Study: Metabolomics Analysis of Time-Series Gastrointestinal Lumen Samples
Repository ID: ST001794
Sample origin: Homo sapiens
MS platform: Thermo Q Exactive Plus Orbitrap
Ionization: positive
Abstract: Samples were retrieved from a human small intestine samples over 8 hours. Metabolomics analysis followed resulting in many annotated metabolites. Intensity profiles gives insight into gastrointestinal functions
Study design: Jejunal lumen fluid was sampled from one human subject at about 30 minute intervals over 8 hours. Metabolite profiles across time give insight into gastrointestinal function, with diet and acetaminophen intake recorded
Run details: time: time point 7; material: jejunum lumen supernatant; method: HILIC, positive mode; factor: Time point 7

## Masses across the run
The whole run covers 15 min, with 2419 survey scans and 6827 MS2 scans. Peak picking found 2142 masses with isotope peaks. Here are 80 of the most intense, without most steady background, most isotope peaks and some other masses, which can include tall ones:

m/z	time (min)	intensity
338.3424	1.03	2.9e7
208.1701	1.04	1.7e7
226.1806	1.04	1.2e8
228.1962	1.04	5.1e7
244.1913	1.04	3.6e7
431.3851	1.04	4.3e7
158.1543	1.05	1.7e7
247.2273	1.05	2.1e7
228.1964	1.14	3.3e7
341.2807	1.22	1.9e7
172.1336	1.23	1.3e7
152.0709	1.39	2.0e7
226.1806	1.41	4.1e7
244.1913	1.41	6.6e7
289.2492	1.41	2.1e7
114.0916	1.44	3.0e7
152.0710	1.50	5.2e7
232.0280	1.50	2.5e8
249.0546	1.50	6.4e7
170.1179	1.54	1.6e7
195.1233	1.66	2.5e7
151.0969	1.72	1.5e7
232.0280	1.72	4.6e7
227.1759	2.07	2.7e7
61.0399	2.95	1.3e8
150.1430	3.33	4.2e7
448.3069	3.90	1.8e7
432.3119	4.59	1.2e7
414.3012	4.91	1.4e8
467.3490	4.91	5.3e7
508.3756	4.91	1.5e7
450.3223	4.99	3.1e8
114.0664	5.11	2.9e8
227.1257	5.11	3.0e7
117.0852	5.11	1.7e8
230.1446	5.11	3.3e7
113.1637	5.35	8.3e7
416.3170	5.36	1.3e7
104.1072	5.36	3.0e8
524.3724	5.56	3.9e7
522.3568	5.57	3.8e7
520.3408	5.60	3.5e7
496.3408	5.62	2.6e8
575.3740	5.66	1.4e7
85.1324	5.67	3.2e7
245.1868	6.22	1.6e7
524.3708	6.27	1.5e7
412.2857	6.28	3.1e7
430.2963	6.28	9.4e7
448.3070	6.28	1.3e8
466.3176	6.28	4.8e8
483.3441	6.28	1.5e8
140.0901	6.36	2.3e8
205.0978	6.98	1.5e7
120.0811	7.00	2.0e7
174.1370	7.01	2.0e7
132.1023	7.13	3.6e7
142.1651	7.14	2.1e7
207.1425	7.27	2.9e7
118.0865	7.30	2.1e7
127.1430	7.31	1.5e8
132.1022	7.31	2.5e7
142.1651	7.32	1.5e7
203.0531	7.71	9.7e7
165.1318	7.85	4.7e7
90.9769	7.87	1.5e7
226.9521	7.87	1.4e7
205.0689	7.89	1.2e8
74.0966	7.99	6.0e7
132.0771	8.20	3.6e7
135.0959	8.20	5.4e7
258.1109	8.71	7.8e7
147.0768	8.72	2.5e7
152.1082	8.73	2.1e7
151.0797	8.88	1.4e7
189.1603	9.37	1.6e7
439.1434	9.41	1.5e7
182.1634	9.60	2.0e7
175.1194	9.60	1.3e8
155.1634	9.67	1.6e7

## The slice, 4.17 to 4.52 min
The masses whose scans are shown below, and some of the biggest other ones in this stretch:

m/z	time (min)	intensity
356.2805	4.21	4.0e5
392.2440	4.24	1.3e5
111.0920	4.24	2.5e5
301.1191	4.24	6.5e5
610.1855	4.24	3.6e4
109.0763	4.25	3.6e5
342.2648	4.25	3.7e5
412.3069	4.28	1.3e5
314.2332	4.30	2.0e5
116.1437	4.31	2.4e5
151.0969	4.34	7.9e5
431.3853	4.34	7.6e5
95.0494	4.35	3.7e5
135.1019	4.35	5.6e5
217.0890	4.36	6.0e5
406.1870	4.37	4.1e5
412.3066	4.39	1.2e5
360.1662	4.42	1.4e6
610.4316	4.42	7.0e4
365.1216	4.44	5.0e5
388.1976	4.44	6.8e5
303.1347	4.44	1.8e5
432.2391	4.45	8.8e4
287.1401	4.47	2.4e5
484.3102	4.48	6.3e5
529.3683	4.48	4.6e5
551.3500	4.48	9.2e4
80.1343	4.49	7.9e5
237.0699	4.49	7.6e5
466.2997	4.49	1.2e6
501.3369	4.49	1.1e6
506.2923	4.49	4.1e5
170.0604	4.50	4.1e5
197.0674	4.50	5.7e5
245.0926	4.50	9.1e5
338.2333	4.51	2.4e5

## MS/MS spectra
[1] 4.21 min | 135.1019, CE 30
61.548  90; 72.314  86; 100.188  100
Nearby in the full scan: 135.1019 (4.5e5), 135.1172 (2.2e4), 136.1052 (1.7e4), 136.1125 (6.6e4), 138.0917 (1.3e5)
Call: The ion is C6H15O3+. A better scan would help confirm this. Much of the strong signal is not assigned to this ion.

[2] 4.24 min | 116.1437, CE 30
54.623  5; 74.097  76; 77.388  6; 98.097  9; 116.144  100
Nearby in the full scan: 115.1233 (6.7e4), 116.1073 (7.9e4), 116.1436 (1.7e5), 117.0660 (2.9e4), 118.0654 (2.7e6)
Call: Likely formula C7H17N ([M+H]+, ion C7H18N+). (p = 0.87). Class: Organonitrogen compounds. A better scan would help confirm this.
Annotated peaks:
  m/z 74.097 C4H12N+ (C3H6 lost)
  m/z 116.144 precursor

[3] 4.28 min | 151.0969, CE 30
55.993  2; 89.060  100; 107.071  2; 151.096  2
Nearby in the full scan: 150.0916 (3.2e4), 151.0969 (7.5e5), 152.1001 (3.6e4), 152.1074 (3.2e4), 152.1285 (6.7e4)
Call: Likely formula C6H14O4 ([M+H]+, ion C6H15O4+). (p = 0.77).
Annotated peaks:
  m/z 89.060 C4H9O2+ (C2H6O2 lost)
  m/z 151.096 precursor
Ranked candidates for C6H14O4 [M+H]+:
  Triethylene glycol, OCCOCCOCCO (0.41)
  other (0.59)

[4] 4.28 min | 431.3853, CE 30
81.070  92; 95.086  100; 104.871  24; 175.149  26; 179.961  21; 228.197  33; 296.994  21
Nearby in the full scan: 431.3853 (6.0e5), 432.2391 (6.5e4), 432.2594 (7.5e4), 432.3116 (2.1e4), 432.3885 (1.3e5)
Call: Ion formula probably C24H51N2O4+. A better scan would help confirm this. (p = 0.77).
Annotated peaks:
  m/z 81.070 C6H9+
  m/z 95.086 C7H11+
  m/z 175.149 C13H19+
  m/z 228.197 C13H26NO2+

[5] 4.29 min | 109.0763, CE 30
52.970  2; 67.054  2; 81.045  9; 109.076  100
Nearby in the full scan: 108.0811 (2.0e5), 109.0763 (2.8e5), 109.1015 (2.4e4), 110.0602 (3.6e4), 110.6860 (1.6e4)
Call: Likely formula C6H8N2 ([M+H]+, ion C6H9N2+). (p = 0.82).
Annotated peaks:
  m/z 67.054 C5H7+ (CH2N2 lost)
  m/z 81.045 C4H5N2+ (C2H4 lost)
  m/z 109.076 precursor
Ranked candidates for C6H8N2 [M+H]+:
  6,7-dihydro-5H-pyrrolo[1,2-a]imidazole, c1cn2c(n1)CCC2 (0.12)
  5,6-diazaspiro[3.4]octa-5,7-diene, C1=CC2(CCC2)N=N1 (0.03)
  other (0.85)

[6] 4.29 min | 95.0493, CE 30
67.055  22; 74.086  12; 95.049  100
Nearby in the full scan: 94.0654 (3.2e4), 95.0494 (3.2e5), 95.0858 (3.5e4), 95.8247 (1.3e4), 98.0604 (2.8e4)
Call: The ion is C6H7O+. A better scan would help confirm this. (p = 0.92).
Annotated peaks:
  m/z 67.055 C5H7+ (CO lost)
  m/z 95.049 precursor

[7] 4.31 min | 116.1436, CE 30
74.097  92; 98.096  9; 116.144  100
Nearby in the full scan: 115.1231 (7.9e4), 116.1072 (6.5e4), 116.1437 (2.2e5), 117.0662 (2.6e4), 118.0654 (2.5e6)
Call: Likely formula C7H17N ([M+H]+, ion C7H18N+). (p = 0.83). Class: Organonitrogen compounds. A better scan would help confirm this.
Annotated peaks:
  m/z 74.097 C4H12N+ (C3H6 lost)
  m/z 116.144 precursor
Ranked candidates for C7H17N [M+H]+:
  CCCN(CC)CC (0.22)
  N-methyl-N-propan-2-ylpropan-2-amine, CC(C)N(C)C(C)C (0.04)
  N-methyl-N-propan-2-ylpropan-1-amine, CCCN(C)C(C)C (0.04)
  other (0.70)

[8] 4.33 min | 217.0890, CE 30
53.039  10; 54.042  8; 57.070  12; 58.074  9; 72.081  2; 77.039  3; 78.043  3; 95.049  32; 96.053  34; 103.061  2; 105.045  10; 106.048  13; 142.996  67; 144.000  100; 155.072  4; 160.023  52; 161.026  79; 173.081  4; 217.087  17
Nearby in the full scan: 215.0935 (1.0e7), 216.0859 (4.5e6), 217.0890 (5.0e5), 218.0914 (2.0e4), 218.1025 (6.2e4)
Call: Reads as magnesium adduct ion (MgC4H16N3O4Na+). (p = 0.55)

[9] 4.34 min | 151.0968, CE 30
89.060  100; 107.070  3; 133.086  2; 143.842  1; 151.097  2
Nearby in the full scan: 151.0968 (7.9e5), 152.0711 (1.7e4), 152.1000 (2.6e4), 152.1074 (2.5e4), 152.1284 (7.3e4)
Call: [M+H]+ of C6H14O4, probably Triethylene glycol, OCCOCCOCCO. (p = 0.81). Class: Organooxygen compounds.
Annotated peaks:
  m/z 89.060 C4H9O2+ from *CCOCCO
  m/z 151.097 precursor
Ranked candidates for C6H14O4 [M+H]+:
  Triethylene glycol, OCCOCCOCCO (0.81)
  other (0.19)

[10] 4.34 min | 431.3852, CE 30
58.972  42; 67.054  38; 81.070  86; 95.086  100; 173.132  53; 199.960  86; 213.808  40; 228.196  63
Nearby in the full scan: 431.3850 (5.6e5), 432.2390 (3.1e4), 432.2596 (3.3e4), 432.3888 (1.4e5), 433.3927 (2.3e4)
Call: Ion formula probably C24H51N2O4+. A better scan would help confirm this. (p = 0.77).
Annotated peaks:
  m/z 67.054 C5H7+
  m/z 81.070 C6H9+
  m/z 95.086 C7H11+
  m/z 173.132 C13H17+
  m/z 228.196 C13H26NO2+

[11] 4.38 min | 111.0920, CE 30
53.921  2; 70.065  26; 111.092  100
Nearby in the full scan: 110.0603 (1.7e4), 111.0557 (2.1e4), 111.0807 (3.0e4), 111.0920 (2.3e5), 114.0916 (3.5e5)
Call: The ion is C6H11N2+. A better scan would help confirm this. (p = 0.97).
Annotated peaks:
  m/z 70.065 C4H8N+ (C2H3N lost)
  m/z 111.092 precursor

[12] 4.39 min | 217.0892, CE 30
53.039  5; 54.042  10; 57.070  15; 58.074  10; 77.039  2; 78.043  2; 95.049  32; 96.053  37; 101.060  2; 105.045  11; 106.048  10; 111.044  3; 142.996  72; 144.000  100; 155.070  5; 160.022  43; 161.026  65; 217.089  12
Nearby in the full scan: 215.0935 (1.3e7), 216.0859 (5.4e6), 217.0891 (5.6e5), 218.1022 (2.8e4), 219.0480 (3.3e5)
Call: Reads as magnesium adduct ion (MgC4H16N3O4Na+). (p = 0.55)

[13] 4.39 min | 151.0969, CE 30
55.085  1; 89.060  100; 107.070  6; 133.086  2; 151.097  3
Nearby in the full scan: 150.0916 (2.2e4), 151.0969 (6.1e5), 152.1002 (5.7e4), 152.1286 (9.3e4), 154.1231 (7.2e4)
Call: [M+H]+ of C6H14O4, probably Triethylene glycol, OCCOCCOCCO. (p = 0.81). Class: Organooxygen compounds.
Annotated peaks:
  m/z 89.060 C4H9O2+ from *CCOCCO
  m/z 107.070 C4H11O3+ (C2H4O lost)
  m/z 151.097 precursor
Ranked candidates for C6H14O4 [M+H]+:
  Triethylene glycol, OCCOCCOCCO (0.81)
  other (0.19)

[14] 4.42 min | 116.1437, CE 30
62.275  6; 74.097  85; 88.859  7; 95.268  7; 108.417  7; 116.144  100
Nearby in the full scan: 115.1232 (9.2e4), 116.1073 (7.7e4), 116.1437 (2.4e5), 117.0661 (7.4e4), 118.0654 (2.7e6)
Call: Likely formula C7H17N ([M+H]+, ion C7H18N+). A better scan would help confirm this. (p = 0.85).
Annotated peaks:
  m/z 74.097 C4H12N+ (C3H6 lost)
  m/z 116.144 precursor
Ranked candidates for C7H17N [M+H]+:
  CCCN(CC)CC (0.20)
  Heptylamine, CCCCCCCN (0.05)
  N-methyl-N-propan-2-ylpropan-2-amine, CC(C)N(C)C(C)C (0.04)
  other (0.71)

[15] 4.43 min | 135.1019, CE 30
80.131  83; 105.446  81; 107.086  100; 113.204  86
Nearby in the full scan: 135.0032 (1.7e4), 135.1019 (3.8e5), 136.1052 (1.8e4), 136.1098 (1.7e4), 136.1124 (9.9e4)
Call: The ion is C6H15O3+. A better scan would help confirm this. Much of the strong signal is not assigned to this ion.

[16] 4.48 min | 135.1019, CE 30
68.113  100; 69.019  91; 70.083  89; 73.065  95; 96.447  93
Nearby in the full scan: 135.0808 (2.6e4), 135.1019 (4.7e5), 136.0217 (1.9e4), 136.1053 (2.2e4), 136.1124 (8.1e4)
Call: Likely formula C6H14O3 ([M+H]+, ion C6H15O3+). Much of the strong signal is not assigned to this ion.

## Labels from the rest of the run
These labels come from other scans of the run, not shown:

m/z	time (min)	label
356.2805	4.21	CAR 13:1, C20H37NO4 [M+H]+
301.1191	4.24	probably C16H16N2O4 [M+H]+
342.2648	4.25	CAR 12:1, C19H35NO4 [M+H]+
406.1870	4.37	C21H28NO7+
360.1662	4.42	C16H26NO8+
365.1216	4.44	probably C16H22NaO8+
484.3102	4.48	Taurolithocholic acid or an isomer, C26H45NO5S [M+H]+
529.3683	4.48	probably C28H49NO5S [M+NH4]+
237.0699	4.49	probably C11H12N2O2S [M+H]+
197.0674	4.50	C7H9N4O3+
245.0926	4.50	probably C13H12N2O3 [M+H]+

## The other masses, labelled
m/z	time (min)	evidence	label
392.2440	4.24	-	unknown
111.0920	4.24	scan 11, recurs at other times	probably C6H11N2+ (perhaps background, or a peak's tail)
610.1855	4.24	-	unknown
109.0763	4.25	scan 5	probably C6H8N2 [M+H]+
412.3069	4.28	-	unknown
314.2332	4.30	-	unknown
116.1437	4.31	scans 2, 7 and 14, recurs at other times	probably C7H17N [M+H]+ (perhaps background, or a peak's tail)
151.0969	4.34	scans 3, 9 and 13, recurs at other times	likely Triethylene glycol, C6H14O4 [M+H]+, usually a lab contaminant (perhaps background, or a peak's tail)
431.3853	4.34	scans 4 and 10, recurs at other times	tentatively C24H51N2O4+ (perhaps background, or a peak's tail)
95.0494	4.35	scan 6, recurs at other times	probably C6H7O+ (perhaps background, or a peak's tail)
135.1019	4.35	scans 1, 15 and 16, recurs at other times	probably C6H14O3 [M+H]+ (the spectrum may be mixed) (perhaps background, or a peak's tail)
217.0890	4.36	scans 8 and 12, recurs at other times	probably a magnesium adduct ion (perhaps background, or a peak's tail)
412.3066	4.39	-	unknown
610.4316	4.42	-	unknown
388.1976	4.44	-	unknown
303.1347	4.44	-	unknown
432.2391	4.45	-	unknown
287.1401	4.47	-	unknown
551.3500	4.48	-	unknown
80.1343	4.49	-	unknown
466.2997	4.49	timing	probably [M+H-H2O]+ of the molecule that gives 484.3102 (Taurolithocholic acid or an isomer)
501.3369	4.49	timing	probably [M+NH4]+ of the molecule that gives 484.3102 (Taurolithocholic acid or an isomer)
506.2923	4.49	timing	probably [M+Na]+ of the molecule that gives 484.3102 (Taurolithocholic acid or an isomer)
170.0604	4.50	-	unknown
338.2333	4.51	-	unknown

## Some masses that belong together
- At 4.48 min, 4 masses probably come from one molecule, Taurolithocholic acid or an isomer (C26H45NO5S): 484.3102 [M+H]+, 506.2923 [M+Na]+, 501.3369 [M+NH4]+ and 466.2997 [M+H-H2O]+.